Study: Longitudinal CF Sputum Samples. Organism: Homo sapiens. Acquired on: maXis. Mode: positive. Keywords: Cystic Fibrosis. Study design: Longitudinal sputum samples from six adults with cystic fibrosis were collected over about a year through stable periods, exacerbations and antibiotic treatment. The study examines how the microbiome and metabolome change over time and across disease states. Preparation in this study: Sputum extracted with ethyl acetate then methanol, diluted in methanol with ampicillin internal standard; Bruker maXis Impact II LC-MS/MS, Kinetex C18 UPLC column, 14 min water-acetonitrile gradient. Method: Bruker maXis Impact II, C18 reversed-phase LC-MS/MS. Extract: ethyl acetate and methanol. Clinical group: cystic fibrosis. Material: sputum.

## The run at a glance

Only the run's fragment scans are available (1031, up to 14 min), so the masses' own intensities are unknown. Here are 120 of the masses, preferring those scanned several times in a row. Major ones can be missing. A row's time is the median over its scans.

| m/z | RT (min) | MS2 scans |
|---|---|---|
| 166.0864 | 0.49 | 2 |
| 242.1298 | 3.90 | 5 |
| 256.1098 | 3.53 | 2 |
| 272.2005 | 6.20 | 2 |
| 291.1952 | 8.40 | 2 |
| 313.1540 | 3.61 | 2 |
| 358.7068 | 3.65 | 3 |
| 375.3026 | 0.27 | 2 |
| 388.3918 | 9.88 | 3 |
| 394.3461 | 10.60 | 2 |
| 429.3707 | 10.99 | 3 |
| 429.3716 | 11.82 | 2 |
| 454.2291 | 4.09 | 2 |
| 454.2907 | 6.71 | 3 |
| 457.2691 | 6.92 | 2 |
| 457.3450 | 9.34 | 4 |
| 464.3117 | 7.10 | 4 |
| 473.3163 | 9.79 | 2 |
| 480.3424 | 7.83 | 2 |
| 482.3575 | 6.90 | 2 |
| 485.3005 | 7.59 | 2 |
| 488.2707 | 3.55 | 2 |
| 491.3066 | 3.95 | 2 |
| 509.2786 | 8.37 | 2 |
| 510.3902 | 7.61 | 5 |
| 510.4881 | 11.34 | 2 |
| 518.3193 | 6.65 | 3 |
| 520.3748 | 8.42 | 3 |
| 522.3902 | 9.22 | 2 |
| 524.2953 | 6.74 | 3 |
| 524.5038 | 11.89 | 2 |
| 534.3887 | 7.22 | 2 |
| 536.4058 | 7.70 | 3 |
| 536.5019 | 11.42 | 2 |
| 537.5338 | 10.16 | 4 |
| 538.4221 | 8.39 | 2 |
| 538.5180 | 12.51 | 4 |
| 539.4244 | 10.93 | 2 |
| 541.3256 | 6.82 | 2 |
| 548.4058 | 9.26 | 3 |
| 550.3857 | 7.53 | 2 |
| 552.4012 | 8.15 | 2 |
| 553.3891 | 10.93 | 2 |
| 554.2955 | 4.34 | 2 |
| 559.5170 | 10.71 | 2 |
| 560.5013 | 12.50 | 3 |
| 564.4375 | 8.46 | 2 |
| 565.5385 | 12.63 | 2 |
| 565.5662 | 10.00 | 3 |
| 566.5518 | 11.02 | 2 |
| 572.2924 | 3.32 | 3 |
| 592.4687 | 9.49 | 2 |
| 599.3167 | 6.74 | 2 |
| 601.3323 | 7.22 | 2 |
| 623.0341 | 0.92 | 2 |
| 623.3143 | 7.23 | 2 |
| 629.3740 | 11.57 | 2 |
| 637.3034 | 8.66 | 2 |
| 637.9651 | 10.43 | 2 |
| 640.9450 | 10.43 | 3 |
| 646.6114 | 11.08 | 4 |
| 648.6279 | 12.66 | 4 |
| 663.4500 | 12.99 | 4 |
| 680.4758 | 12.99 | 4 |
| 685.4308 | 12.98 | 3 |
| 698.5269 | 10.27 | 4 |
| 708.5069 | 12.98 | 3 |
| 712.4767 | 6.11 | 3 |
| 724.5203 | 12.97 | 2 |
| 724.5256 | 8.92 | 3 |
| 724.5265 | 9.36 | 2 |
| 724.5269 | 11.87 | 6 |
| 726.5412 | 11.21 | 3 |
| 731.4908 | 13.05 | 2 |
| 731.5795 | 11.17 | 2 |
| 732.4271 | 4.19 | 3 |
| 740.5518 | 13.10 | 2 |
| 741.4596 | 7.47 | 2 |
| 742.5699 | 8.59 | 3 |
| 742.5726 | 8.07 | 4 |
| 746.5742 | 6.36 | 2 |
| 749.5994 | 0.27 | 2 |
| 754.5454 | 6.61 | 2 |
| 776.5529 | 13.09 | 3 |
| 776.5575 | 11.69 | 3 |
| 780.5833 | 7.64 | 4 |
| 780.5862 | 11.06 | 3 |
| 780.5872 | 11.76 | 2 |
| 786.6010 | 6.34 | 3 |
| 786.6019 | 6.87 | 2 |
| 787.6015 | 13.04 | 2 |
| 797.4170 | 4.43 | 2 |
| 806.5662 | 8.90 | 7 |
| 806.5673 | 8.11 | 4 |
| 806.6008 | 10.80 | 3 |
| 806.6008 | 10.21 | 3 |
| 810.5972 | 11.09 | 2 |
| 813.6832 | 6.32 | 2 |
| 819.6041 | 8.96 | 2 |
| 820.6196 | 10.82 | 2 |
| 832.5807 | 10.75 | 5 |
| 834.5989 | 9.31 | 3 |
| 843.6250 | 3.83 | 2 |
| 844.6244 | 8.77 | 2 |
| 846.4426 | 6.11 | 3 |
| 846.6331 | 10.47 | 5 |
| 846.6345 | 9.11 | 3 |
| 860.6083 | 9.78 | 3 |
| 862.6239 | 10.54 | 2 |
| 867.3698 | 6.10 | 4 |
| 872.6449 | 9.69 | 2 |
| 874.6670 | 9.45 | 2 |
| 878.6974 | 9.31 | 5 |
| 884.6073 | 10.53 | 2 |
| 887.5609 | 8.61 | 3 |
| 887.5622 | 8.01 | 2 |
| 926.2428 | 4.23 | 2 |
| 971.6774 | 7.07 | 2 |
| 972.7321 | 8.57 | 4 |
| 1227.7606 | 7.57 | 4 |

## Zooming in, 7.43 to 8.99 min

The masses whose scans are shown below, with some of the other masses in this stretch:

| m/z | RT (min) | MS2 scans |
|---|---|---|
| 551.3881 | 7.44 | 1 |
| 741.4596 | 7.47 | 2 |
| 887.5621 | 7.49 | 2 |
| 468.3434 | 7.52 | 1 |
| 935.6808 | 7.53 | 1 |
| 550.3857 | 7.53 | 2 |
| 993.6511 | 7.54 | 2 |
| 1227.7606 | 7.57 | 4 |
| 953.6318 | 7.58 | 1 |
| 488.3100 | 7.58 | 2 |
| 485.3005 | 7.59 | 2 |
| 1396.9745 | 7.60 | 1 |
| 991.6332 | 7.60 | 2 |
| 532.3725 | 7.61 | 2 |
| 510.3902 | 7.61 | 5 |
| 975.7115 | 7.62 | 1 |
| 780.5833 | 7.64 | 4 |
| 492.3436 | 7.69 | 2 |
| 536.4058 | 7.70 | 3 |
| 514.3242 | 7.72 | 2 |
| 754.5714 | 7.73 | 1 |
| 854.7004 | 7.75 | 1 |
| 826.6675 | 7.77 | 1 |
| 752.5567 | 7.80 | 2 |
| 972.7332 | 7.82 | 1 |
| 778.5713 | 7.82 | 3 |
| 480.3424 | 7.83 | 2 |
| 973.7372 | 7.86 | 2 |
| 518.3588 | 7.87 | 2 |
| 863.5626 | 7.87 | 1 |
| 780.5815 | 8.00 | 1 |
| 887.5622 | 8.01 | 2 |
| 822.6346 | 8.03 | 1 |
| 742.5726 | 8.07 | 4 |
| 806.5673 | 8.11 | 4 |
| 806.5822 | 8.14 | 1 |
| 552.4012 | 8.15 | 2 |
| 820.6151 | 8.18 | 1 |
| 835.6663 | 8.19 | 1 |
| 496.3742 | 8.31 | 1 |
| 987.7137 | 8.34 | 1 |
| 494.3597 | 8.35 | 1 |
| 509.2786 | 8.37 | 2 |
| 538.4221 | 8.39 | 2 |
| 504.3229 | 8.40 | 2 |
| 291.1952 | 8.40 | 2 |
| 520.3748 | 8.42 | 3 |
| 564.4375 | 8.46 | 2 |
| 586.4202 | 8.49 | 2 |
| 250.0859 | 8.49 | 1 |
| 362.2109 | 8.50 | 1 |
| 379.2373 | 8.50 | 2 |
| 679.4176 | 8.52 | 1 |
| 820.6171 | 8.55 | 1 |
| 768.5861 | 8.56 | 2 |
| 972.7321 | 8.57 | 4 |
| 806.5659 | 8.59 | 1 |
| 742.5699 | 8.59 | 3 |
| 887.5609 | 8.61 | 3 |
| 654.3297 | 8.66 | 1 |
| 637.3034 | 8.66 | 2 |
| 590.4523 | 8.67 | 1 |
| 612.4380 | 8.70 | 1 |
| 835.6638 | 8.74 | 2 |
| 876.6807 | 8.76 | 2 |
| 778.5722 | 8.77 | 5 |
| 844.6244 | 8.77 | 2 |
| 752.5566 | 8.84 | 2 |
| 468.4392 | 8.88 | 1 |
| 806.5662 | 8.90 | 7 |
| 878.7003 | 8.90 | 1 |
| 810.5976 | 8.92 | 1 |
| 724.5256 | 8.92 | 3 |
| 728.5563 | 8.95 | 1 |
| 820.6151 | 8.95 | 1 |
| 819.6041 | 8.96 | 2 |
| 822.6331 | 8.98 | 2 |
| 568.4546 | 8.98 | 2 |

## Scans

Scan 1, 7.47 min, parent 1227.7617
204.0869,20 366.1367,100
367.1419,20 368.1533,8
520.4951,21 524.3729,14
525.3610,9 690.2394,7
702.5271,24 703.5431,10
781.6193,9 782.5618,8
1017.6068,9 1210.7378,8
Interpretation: Best ion formula, uncertain: C60H111N2O23+. This scan alone may not settle the call. Confidence 0.73.
Peaks:
  1210.7378 C60H108NO23+ (loss of NH3)
  782.5618 C40H80NO13+
  204.0869 C8H14NO5+
Structure candidates for C60H110N2O23 [M+H]+, most likely first:
  Gb4Cer d18:1/16:0, CCCCCCCCCCCCCC=CC(O)C(COC1OC(CO)C(OC2OC(CO)C(OC3OC(CO)C(O)C(OC4OC(CO)C(O)C(O)C4NC(C)=O)C3O)C(O)C2O)C(O)C1O)NC(=O)CCCCCCCCCCCCCCC: 8%
  GA1 d18:1/16:0, CCCCCCCCCCCCCC=CC(O)C(COC1OC(CO)C(OC2OC(CO)C(OC3OC(CO)C(O)C(OC4OC(CO)C(O)C(O)C4O)C3NC(C)=O)C(O)C2O)C(O)C1O)NC(=O)CCCCCCCCCCCCCCC: 6%
  GA1 d20:0/14:1, CCCCC=CCCCCCCCC(=O)NC(COC1OC(CO)C(OC2OC(CO)C(OC3OC(CO)C(O)C(OC4OC(CO)C(O)C(O)C4O)C3NC(C)=O)C(O)C2O)C(O)C1O)C(O)CCCCCCCCCCCCCCCCC: 5%
  GA1 d18:0/28:5, CCCCCCC=CCCCCCCCC(=O)NC(COC1OC(CO)C(OC2OC(CO)C(OC3OC(CO)C(O)C(OC4OC(CO)C(O)C(O)C4O)C3NC(C)=O)C(O)C2O)C(O)C1O)C(O)CCCCCCCCCCCCCCC: 5%
  GA1 d18:0/32:6, CCCCCCCCCC=CCCCCC(=O)NC(COC1OC(CO)C(OC2OC(CO)C(OC3OC(CO)C(O)C(OC4OC(CO)C(O)C(O)C4O)C3NC(C)=O)C(O)C2O)C(O)C1O)C(O)CCCCCCCCCCCCCCC: 4%
  other: 72%

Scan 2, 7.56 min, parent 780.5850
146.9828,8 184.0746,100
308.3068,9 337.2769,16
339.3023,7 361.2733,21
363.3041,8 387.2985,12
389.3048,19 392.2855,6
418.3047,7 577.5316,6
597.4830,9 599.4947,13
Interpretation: Best ion formula, uncertain: C45H83NO7P+.
Peaks:
  597.4830 C32H70O7P+
  389.3048 C25H41O3+
  361.2733 C23H37O3+

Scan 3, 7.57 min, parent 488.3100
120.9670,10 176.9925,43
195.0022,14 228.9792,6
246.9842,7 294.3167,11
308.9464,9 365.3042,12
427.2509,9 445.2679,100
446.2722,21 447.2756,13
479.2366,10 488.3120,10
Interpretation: A weak lead: LPE O-18:1, C23H48NO6P, [M+Na]+. Confidence 0.65.
Peaks:
  488.3120 C23H48NNaO6P+ precursor
  445.2679 C21H43NaO6P+ (loss of C2H5N)
  365.3042 C21H42NaO3+
  294.3167 C20H40N+
  195.0022 C3H9NaO6P+
  176.9925 C3H7NaO5P+

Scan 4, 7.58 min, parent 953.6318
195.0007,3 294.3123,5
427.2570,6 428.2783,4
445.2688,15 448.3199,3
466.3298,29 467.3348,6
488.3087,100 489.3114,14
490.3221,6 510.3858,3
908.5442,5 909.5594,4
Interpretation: Comes out with scan 3, and together they fit one molecule, C23H48NO6P, as [M+Na]+ there and [2M+Na]+ here. So this ion is probably C46H96N2NaO12P2+.

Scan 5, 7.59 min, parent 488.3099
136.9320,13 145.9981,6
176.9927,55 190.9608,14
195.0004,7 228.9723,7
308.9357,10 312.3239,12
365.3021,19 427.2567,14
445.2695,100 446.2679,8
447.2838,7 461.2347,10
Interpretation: A weak lead: LPE O-18:1, C23H48NO6P, [M+Na]+. Confidence 0.57.
Peaks:
  447.2838 C21H45NaO6P+ (loss of C2H3N)
  446.2679 C20H42NNaO6P+ (loss of C3H6)
  445.2695 C21H43NaO6P+ (loss of C2H5N)
  427.2567 C21H41NaO5P+ (loss of C2H7NO)
  365.3021 C21H42NaO3+
  176.9927 C3H7NaO5P+
  145.9981 C2H6NNaO3P+

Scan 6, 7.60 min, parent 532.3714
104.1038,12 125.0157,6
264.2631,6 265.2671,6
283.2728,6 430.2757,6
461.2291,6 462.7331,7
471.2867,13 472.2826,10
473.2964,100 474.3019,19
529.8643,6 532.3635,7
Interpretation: Composition C26H56NNaO6P+; not identified further.

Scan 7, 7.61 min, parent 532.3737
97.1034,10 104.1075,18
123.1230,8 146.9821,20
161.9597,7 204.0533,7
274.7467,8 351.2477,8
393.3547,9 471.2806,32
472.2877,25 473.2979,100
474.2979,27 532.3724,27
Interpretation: A weak lead: LPC O-18:0, C26H56NO6P, [M+Na]+. Confidence 0.63.
Peaks:
  532.3724 C26H56NNaO6P+ precursor
  474.2979 C22H46NNaO6P+ (loss of C4H10)
  473.2979 C23H47NaO6P+ (loss of C3H9N)
  146.9821 C2H5NaO4P+
  104.1075 C5H14NO+

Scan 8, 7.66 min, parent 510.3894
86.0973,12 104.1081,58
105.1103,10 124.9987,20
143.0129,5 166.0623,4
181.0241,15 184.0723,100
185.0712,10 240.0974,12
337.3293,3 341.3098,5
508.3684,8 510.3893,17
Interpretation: Appears at about the same time as scan 7, and the two masses fit one molecule, C26H56NO6P, as [M+Na]+ there and [M+H]+ here. That would make the ion C26H57NO6P+.
Peaks:
  510.3893 C26H57NO6P+ precursor
  166.0623 C5H13NO3P+
  104.1081 C5H14NO+
  86.0973 C5H12N+

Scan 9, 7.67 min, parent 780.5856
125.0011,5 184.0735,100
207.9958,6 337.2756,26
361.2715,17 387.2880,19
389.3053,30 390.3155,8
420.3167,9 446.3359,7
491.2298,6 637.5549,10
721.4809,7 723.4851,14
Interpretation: Best ion formula, uncertain: C45H83NO7P+. Confidence 0.80.
Peaks:
  389.3053 C25H41O3+
  387.2880 C25H39O3+
  361.2715 C23H37O3+
  337.2756 C21H37O3+
  125.0011 C2H6O4P+

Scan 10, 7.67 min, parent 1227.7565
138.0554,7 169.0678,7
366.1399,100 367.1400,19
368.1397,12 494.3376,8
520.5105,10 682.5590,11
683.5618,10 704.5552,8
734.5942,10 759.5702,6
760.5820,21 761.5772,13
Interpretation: Likely formula C60H110N2O23 ([M+H]+, ion C60H111N2O23+). Confidence 0.77.
Peaks:
  761.5772 C42H81O11+
  759.5702 C41H79N2O10+
  734.5942 C44H80NO7+
  367.1400 C18H23O8+
  366.1399 C14H24NO10+
  138.0554 C7H8NO2+
Structure candidates for C60H110N2O23 [M+H]+, most likely first:
  Gb4Cer d18:1/16:0, CCCCCCCCCCCCCC=CC(O)C(COC1OC(CO)C(OC2OC(CO)C(OC3OC(CO)C(O)C(OC4OC(CO)C(O)C(O)C4NC(C)=O)C3O)C(O)C2O)C(O)C1O)NC(=O)CCCCCCCCCCCCCCC: 10%
  GA1 d18:1/16:0, CCCCCCCCCCCCCC=CC(O)C(COC1OC(CO)C(OC2OC(CO)C(OC3OC(CO)C(O)C(OC4OC(CO)C(O)C(O)C4O)C3NC(C)=O)C(O)C2O)C(O)C1O)NC(=O)CCCCCCCCCCCCCCC: 10%
  GA1 d20:1/14:0, CCCCCCCCCCCCCCCC=CC(O)C(COC1OC(CO)C(OC2OC(CO)C(OC3OC(CO)C(O)C(OC4OC(CO)C(O)C(O)C4O)C3NC(C)=O)C(O)C2O)C(O)C1O)NC(=O)CCCCCCCCCCCCC: 5%
  CCCCCCCCCCCCCC=CC(O)C(COC1OC(CO)C(OC2OC(CO)C(O)C(OC3OC(CO)C(OC4OC(CO)C(O)C(O)C4O)C(O)C3NC(C)=O)C2O)C(O)C1O)NC(=O)CCCCCCCCCCCCCCC: 4%
  CCCCCCCCCCCCCC=CC(O)C(COC1OC(CO)C(OC2OC(CO)C(O)C(OC3OC(CO)C(O)C(OC4OC(CO)C(O)C(O)C4O)C3NC(C)=O)C2O)C(O)C1O)NC(=O)CCCCCCCCCCCCCCC: 3%
  other: 68%

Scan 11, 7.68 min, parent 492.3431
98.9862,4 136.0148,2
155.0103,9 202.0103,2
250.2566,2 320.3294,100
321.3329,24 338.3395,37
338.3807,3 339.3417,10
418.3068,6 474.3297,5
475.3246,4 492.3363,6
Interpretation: A weak lead: LPE O-20:2, C25H50NO6P, [M+H]+. This scan alone may not settle the call. Confidence 0.60.
Peaks:
  418.3068 C22H45NO4P+ (loss of C3H6O2)
  320.3294 C22H42N+
  155.0103 C3H8O5P+

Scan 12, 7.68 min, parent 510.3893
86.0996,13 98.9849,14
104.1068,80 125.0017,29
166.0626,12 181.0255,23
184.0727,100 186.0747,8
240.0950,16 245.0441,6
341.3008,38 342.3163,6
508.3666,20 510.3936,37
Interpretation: Appears at about the same time as scan 7, and the two masses fit one molecule, C26H56NO6P, as [M+Na]+ there and [M+H]+ here. Probably LPC O-18:0, C26H56NO6P, as [M+H]+. Confidence 0.71.
Peaks:
  510.3936 C26H57NO6P+ precursor
  342.3163 C24H40N+
  181.0255 C5H10O5P+
  166.0626 C5H13NO3P+
  104.1068 C5H14NO+
  98.9849 H4O4P+

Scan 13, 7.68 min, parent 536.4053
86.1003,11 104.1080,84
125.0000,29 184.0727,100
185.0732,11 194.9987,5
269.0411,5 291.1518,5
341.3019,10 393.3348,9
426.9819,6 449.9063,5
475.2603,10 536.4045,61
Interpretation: A weak lead: LPC O-20:1, C28H58NO6P, [M+H]+. Confidence 0.53.
Peaks:
  536.4045 C28H59NO6P+ precursor
  393.3348 C25H45O3+
  125.0000 C2H6O4P+
  104.1080 C5H14NO+

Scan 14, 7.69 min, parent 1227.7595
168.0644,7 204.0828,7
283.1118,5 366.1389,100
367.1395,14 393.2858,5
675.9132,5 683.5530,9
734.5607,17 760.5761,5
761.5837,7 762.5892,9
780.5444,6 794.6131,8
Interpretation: Best ion formula, uncertain: C60H111N2O23+. Confidence 0.58.
Peaks:
  794.6131 C46H84NO9+
  780.5444 C40H78NO13+
  762.5892 C45H80NO8+
  761.5837 C42H81O11+
  760.5761 C45H78NO8+
  734.5607 C43H76NO8+
  393.2858 C20H41O7+
  366.1389 C14H24NO10+
Structure candidates for C60H110N2O23 [M+H]+, most likely first:
  Gb4Cer d18:1/16:0, CCCCCCCCCCCCCC=CC(O)C(COC1OC(CO)C(OC2OC(CO)C(OC3OC(CO)C(O)C(OC4OC(CO)C(O)C(O)C4NC(C)=O)C3O)C(O)C2O)C(O)C1O)NC(=O)CCCCCCCCCCCCCCC: 10%
  GA1 d18:1/16:0, CCCCCCCCCCCCCC=CC(O)C(COC1OC(CO)C(OC2OC(CO)C(OC3OC(CO)C(O)C(OC4OC(CO)C(O)C(O)C4O)C3NC(C)=O)C(O)C2O)C(O)C1O)NC(=O)CCCCCCCCCCCCCCC: 7%
  GA1 d20:0/14:1, CCCCC=CCCCCCCCC(=O)NC(COC1OC(CO)C(OC2OC(CO)C(OC3OC(CO)C(O)C(OC4OC(CO)C(O)C(O)C4O)C3NC(C)=O)C(O)C2O)C(O)C1O)C(O)CCCCCCCCCCCCCCCCC: 4%
  GA1 d18:0/28:5, CCCCCCC=CCCCCCCCC(=O)NC(COC1OC(CO)C(OC2OC(CO)C(OC3OC(CO)C(O)C(OC4OC(CO)C(O)C(O)C4O)C3NC(C)=O)C(O)C2O)C(O)C1O)C(O)CCCCCCCCCCCCCCC: 3%
  Gb4Cer d18:0/16:1, CCCCCCC=CCCCCCCCC(=O)NC(COC1OC(CO)C(OC2OC(CO)C(OC3OC(CO)C(O)C(OC4OC(CO)C(O)C(O)C4NC(C)=O)C3O)C(O)C2O)C(O)C1O)C(O)CCCCCCCCCCCCCCC: 3%
  other: 73%

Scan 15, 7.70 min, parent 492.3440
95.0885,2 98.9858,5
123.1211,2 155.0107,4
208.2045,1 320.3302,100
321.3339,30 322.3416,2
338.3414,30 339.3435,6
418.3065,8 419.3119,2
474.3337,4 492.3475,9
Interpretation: Probably LPE O-20:2, C25H50NO6P, as [M+H]+. Confidence 0.88.
Peaks:
  492.3475 C25H51NO6P+ precursor
  474.3337 C25H49NO5P+ (loss of H2O)
  418.3065 C22H45NO4P+ (loss of C3H6O2)
  338.3414 C22H44NO+
  320.3302 C22H42N+
  155.0107 C3H8O5P+

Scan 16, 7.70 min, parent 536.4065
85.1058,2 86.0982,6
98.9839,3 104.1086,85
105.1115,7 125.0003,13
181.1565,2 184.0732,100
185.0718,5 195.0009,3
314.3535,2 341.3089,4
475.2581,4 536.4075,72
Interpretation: Likely formula C28H58NO6P ([M+H]+, ion C28H59NO6P+). Confidence 0.91. Class: Glycerophospholipids. This scan alone may not settle the call.
Peaks:
  536.4075 C28H59NO6P+ precursor
  125.0003 C2H6O4P+

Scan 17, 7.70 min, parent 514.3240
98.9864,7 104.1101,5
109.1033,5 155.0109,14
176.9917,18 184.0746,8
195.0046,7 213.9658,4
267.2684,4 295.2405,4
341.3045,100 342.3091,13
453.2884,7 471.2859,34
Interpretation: Elutes with scan 15, and the two masses fit one molecule, C25H50NO6P, as [M+H]+ there and [M+Na]+ here. A weak lead: LPE O-20:2, C25H50NO6P, [M+Na]+. This scan alone may not settle the call. Confidence 0.54.
Peaks:
  471.2859 C23H45NaO6P+ (loss of C2H5N)
  341.3045 C21H41O3+
  267.2684 C18H35O+
  176.9917 C3H7NaO5P+

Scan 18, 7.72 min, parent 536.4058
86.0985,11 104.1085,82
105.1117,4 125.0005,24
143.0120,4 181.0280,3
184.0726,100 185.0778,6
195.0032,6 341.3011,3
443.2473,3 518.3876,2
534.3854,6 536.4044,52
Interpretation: A weak lead: LPC O-20:1, C28H58NO6P, [M+H]+. This scan alone may not settle the call. Confidence 0.69.
Peaks:
  536.4044 C28H59NO6P+ precursor
  125.0005 C2H6O4P+

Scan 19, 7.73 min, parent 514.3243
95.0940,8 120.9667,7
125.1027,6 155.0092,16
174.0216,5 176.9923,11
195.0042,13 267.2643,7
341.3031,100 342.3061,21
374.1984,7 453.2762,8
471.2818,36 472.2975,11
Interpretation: Elutes with scan 15, and together they fit one molecule, C25H50NO6P, as [M+H]+ there and [M+Na]+ here. A weak lead: LPE O-20:2, C25H50NO6P, [M+Na]+. This scan alone may not settle the call. Confidence 0.54.
Peaks:
  471.2818 C23H45NaO6P+ (loss of C2H5N)
  453.2762 C23H43NaO5P+ (loss of C2H7NO)
  341.3031 C21H41O3+
  176.9923 C3H7NaO5P+

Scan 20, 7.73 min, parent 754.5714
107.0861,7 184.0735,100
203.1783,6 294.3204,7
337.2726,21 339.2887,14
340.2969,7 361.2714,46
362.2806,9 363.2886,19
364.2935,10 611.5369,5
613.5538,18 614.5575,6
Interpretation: Best ion formula, uncertain: C43H81NO7P+. Confidence 0.72.
Peaks:
  613.5538 C41H73O3+
  363.2886 C23H39O3+
  362.2806 C19H41NO3P+
  339.2887 C21H39O3+
  337.2726 C21H37O3+
  203.1783 C15H23+
  107.0861 C8H11+

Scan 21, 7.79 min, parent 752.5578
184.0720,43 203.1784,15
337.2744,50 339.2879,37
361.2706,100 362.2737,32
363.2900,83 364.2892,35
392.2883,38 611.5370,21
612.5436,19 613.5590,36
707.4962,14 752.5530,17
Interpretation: Composition C43H79NO7P+; not identified further. Confidence 0.99.
Peaks:
  752.5530 C43H79NO7P+ precursor
  613.5590 C41H73O3+
  611.5370 C41H71O3+
  363.2900 C23H39O3+
  339.2879 C21H39O3+
  337.2744 C21H37O3+
  203.1784 C15H23+

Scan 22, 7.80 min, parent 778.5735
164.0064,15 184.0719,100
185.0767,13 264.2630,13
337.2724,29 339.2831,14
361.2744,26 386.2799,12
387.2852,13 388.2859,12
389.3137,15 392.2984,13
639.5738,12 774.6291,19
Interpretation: Best ion formula, uncertain: C45H81NO7P+. Confidence 0.74.
Peaks:
  639.5738 C43H75O3+
  388.2859 C24H38NO3+
  386.2799 C21H41NO3P+
  361.2744 C23H37O3+
  337.2724 C21H37O3+

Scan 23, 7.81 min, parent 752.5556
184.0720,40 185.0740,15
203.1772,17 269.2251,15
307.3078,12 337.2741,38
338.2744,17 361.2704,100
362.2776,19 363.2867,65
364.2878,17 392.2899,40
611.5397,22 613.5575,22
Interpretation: Composition C43H79NO7P+; not identified further.

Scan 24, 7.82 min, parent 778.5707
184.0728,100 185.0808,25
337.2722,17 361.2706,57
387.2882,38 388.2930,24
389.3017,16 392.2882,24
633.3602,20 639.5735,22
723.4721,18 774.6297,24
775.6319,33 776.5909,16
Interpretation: Best ion formula, uncertain: C45H81NO7P+. Confidence 0.69.
Peaks:
  639.5735 C43H75O3+
  387.2882 C25H39O3+
  337.2722 C21H37O3+
  185.0808 C9H13O4+

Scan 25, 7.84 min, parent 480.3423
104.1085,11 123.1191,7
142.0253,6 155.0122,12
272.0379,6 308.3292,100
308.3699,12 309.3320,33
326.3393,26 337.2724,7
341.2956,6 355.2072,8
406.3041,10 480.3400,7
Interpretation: Best ion formula, uncertain: C24H51NO6P+. This scan alone may not settle the call.

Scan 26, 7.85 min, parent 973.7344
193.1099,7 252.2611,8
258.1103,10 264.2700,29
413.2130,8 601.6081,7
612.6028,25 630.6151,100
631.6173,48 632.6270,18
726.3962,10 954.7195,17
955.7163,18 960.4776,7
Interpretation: Lipid Hex2Cer 42:2;O2 (C54H101NO13, [M+H]+); chains and positions are not fixed. The selected precursor is its M+1 isotope peak. Confidence 0.92.

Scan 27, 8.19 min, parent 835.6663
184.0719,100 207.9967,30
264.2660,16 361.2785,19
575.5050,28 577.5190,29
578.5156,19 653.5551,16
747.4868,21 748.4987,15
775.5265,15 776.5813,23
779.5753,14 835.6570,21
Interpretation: Best ion formula, uncertain: C49H92N2O6P+.

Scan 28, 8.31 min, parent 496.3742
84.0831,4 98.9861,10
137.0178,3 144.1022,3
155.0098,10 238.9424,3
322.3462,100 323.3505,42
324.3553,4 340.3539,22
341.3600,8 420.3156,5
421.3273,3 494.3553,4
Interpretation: Likely formula C25H54NO6P ([M+H]+, ion C25H55NO6P+). Confidence 0.95.
Peaks:
  322.3462 C22H44N+
  155.0098 C3H8O5P+

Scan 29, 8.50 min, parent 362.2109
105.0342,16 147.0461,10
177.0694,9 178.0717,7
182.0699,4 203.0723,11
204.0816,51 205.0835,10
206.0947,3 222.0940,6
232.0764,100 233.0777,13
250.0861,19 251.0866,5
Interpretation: Octocrylene, C24H27NO2, [M+H]+, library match (level 2). SMILES CCCCC(CC)COC(=O)C(C#N)=C(c1ccccc1)c1ccccc1.
Peaks:
  250.0861 C16H12NO2+ (*OC(=O)C(C#N)=C(c1ccccc1)c1ccccc1)
  232.0764 C16H10NO+ (*C(=O)C(C#N)=C(c1ccccc1)c1ccccc1)
  204.0816 C15H10N+ (*C(C#N)=C(c1ccccc1)c1ccccc1)
  203.0723 C15H9N+•
  177.0694 C14H9+
  105.0342 C7H5O+

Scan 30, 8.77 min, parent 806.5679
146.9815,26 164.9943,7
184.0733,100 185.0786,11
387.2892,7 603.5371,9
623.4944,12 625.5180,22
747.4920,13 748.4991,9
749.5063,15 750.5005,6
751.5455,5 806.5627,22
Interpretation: Likely formula C46H80NO8P ([M+H]+, ion C46H81NO8P+). Confidence 0.90.
Peaks:
  806.5627 C46H81NO8P+ precursor
  747.4920 C43H72O8P+ (loss of C3H9N)
  603.5371 C39H71O4+
  387.2892 C25H39O3+
  164.9943 C4H6O5P+

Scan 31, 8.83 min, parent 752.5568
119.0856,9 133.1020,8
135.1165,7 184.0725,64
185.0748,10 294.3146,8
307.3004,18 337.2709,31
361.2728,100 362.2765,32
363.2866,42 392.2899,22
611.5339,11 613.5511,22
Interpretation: Composition C43H79NO7P+; not identified further. Confidence 0.99.
Peaks:
  392.2899 C24H40O4+•
  361.2728 C23H37O3+
  307.3004 C21H39O+
  294.3146 C20H40N+
  135.1165 C10H15+
  133.1020 C10H13+
  119.0856 C9H11+

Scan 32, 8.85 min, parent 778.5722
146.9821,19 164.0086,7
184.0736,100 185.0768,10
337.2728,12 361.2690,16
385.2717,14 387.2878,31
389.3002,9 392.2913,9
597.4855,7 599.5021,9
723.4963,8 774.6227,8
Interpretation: Likely formula C45H80NO7P ([M+H]+, ion C45H81NO7P+). Confidence 0.91.
Peaks:
  599.5021 C39H67O4+
  392.2913 C20H43NO4P+
  387.2878 C25H39O3+
  337.2728 C21H37O3+

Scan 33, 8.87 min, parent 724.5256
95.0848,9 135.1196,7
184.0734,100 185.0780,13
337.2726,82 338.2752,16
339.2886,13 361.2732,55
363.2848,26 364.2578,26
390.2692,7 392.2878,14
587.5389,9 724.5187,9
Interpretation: Composition C41H75NO7P+; not identified further. Confidence 0.94.
Peaks:
  587.5389 C39H71O3+
  361.2732 C23H37O3+
  339.2886 C21H39O3+
  337.2726 C21H37O3+
  95.0848 C7H11+

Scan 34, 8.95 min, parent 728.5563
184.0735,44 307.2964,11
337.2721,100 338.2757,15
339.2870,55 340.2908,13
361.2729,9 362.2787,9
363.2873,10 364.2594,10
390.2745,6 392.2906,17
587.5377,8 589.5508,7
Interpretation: Composition C41H79NO7P+; not identified further. Confidence 1.00. Class: Glycerophospholipids.
Peaks:
  587.5377 C39H71O3+
  392.2906 C20H43NO4P+
  390.2745 C20H41NO4P+
  364.2594 C18H39NO4P+
  363.2873 C23H39O3+
  361.2729 C23H37O3+
  337.2721 C21H37O3+

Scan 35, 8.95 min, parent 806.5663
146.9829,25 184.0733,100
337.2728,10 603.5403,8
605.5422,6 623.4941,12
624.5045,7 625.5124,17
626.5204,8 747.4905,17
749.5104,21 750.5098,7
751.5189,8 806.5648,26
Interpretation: Likely formula C46H80NO8P ([M+H]+, ion C46H81NO8P+). Confidence 0.90.
Peaks:
  806.5648 C46H81NO8P+ precursor
  750.5098 C42H73NO8P+ (loss of C4H8)
  749.5104 C43H74O8P+ (loss of C3H7N)
  337.2728 C21H37O3+

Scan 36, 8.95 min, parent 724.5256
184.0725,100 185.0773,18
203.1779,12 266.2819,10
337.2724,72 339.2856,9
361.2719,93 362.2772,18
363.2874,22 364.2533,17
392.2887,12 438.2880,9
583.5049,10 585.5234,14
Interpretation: Composition C41H75NO7P+; not identified further. Confidence 0.94.
Peaks:
  585.5234 C39H69O3+
  363.2874 C23H39O3+
  361.2719 C23H37O3+
  337.2724 C21H37O3+

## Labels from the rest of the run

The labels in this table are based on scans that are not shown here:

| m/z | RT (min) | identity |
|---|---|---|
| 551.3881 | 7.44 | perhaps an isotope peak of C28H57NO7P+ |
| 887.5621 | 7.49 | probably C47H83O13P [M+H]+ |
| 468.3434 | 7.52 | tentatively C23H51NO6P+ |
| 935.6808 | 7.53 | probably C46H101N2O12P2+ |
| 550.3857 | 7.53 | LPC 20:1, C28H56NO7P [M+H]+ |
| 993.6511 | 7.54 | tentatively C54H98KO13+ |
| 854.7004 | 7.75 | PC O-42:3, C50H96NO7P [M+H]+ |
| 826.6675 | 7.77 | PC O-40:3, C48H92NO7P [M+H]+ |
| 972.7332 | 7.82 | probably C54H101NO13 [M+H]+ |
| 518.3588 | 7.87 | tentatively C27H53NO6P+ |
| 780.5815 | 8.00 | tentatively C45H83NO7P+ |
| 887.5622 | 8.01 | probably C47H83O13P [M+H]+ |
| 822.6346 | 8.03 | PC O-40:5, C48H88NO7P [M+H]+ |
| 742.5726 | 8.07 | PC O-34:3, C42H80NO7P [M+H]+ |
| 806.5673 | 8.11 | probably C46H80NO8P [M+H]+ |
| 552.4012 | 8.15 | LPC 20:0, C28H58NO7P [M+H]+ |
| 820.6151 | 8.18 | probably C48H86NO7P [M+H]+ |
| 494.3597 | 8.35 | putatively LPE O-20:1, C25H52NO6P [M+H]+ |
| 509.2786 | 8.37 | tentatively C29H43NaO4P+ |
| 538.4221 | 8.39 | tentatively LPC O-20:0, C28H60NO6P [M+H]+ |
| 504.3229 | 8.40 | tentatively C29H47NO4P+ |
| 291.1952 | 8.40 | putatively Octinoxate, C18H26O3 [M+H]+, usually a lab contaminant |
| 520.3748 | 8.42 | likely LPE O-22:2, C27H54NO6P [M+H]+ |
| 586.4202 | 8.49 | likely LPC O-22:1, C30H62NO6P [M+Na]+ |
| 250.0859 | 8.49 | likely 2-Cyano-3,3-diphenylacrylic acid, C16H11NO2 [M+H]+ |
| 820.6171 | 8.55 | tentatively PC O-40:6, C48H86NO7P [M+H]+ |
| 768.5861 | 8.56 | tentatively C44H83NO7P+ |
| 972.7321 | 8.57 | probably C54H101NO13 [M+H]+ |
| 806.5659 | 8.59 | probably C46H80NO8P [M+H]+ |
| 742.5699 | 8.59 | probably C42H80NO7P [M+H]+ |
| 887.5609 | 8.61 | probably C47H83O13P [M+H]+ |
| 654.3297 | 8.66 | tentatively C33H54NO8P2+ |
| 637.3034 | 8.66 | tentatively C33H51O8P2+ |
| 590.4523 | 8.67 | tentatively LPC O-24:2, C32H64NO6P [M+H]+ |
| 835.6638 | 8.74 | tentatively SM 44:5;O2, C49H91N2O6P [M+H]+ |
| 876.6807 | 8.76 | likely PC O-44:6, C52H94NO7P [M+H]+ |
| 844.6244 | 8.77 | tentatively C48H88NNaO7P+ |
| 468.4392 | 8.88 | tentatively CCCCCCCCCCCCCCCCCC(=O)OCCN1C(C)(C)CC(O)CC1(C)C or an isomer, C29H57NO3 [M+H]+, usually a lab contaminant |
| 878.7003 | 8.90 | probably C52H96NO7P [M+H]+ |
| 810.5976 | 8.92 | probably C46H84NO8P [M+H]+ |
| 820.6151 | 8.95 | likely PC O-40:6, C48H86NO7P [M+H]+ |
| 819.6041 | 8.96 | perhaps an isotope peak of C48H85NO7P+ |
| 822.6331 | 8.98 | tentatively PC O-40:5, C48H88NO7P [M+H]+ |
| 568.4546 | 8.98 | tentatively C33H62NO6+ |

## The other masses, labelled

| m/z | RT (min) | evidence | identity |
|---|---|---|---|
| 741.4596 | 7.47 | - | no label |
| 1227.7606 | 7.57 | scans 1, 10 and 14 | probably C60H110N2O23 [M+H]+ |
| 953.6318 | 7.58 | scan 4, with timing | probably [2M+Na]+ of the molecule that gives 488.3100 (tentatively LPE O-18:1) |
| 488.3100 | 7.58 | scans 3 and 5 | tentatively LPE O-18:1, C23H48NO6P [M+Na]+ |
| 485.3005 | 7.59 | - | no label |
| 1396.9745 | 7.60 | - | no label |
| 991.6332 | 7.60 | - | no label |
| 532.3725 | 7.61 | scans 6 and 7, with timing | probably [M+Na]+ of the molecule that gives 510.3902 (likely LPC O-18:0) |
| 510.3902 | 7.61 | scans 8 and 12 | likely LPC O-18:0, C26H56NO6P [M+H]+ |
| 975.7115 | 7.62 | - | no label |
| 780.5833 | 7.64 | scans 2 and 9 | tentatively C45H83NO7P+ |
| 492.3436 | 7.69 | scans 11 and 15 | likely LPE O-20:2, C25H50NO6P [M+H]+ |
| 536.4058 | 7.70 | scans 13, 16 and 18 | tentatively LPC O-20:1, C28H58NO6P [M+H]+ |
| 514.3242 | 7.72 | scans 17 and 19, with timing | probably [M+Na]+ of the molecule that gives 492.3436 (likely LPE O-20:2) |
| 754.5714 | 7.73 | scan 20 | tentatively C43H81NO7P+ |
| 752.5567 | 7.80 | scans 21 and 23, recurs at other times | C43H79NO7P+ (perhaps background, or a peak's tail) |
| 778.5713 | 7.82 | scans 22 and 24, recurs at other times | tentatively C45H81NO7P+ (perhaps background, or a peak's tail) |
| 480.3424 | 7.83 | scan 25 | tentatively C24H51NO6P+ |
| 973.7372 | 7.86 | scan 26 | perhaps an isotope peak of C54H102NO13+ |
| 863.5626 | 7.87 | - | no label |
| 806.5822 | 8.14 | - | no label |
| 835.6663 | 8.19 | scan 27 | tentatively C49H92N2O6P+ |
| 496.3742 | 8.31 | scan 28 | probably C25H54NO6P [M+H]+ |
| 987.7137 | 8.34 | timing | probably [2M+H]+ of the molecule that gives 494.3597 (putatively LPE O-20:1) |
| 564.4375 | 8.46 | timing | probably [M+H]+ of the molecule that gives 586.4202 (likely LPC O-22:1) |
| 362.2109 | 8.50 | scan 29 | putatively Octocrylene, C24H27NO2 [M+H]+, usually a lab contaminant |
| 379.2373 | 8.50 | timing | probably [M+NH4]+ of the molecule that gives 362.2109 (putatively Octocrylene), usually a lab contaminant |
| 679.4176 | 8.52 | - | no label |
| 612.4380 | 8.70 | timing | probably [M+Na]+ of the molecule that gives 590.4523 (tentatively LPC O-24:2) |
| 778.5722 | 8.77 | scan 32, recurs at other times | probably C45H80NO7P [M+H]+ (perhaps background, or a peak's tail) |
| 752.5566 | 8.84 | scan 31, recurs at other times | C43H79NO7P+ (perhaps background, or a peak's tail) |
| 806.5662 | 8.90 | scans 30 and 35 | probably C46H80NO8P [M+H]+ |
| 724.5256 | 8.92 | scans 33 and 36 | C41H75NO7P+ |
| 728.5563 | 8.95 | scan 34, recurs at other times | C41H79NO7P+ (perhaps background, or a peak's tail) |

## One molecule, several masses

- At 7.58 min, 2 masses probably come from one molecule, tentatively LPE O-18:1 (C23H48NO6P): 488.3100 [M+Na]+ and 953.6318 [2M+Na]+.
- At 7.61 min, 2 masses probably come from one molecule, likely LPC O-18:0 (C26H56NO6P): 510.3902 [M+H]+ and 532.3725 [M+Na]+.
- At 7.69 min, 2 masses probably come from one molecule, likely LPE O-20:2 (C25H50NO6P): 492.3436 [M+H]+ and 514.3242 [M+Na]+.
- At 8.35 min, 2 masses probably come from one molecule, putatively LPE O-20:1 (C25H52NO6P): 494.3597 [M+H]+ and 987.7137 [2M+H]+.
- At 8.49 min, 2 masses probably come from one molecule, likely LPC O-22:1 (C30H62NO6P): 586.4202 [M+Na]+ and 564.4375 [M+H]+.
- At 8.50 min, 2 masses probably come from one molecule, putatively Octocrylene (C24H27NO2), usually a lab contaminant: 362.2109 [M+H]+ and 379.2373 [M+NH4]+.
- At 8.67 min, 2 masses probably come from one molecule, tentatively LPC O-24:2 (C32H64NO6P): 590.4523 [M+H]+ and 612.4380 [M+Na]+.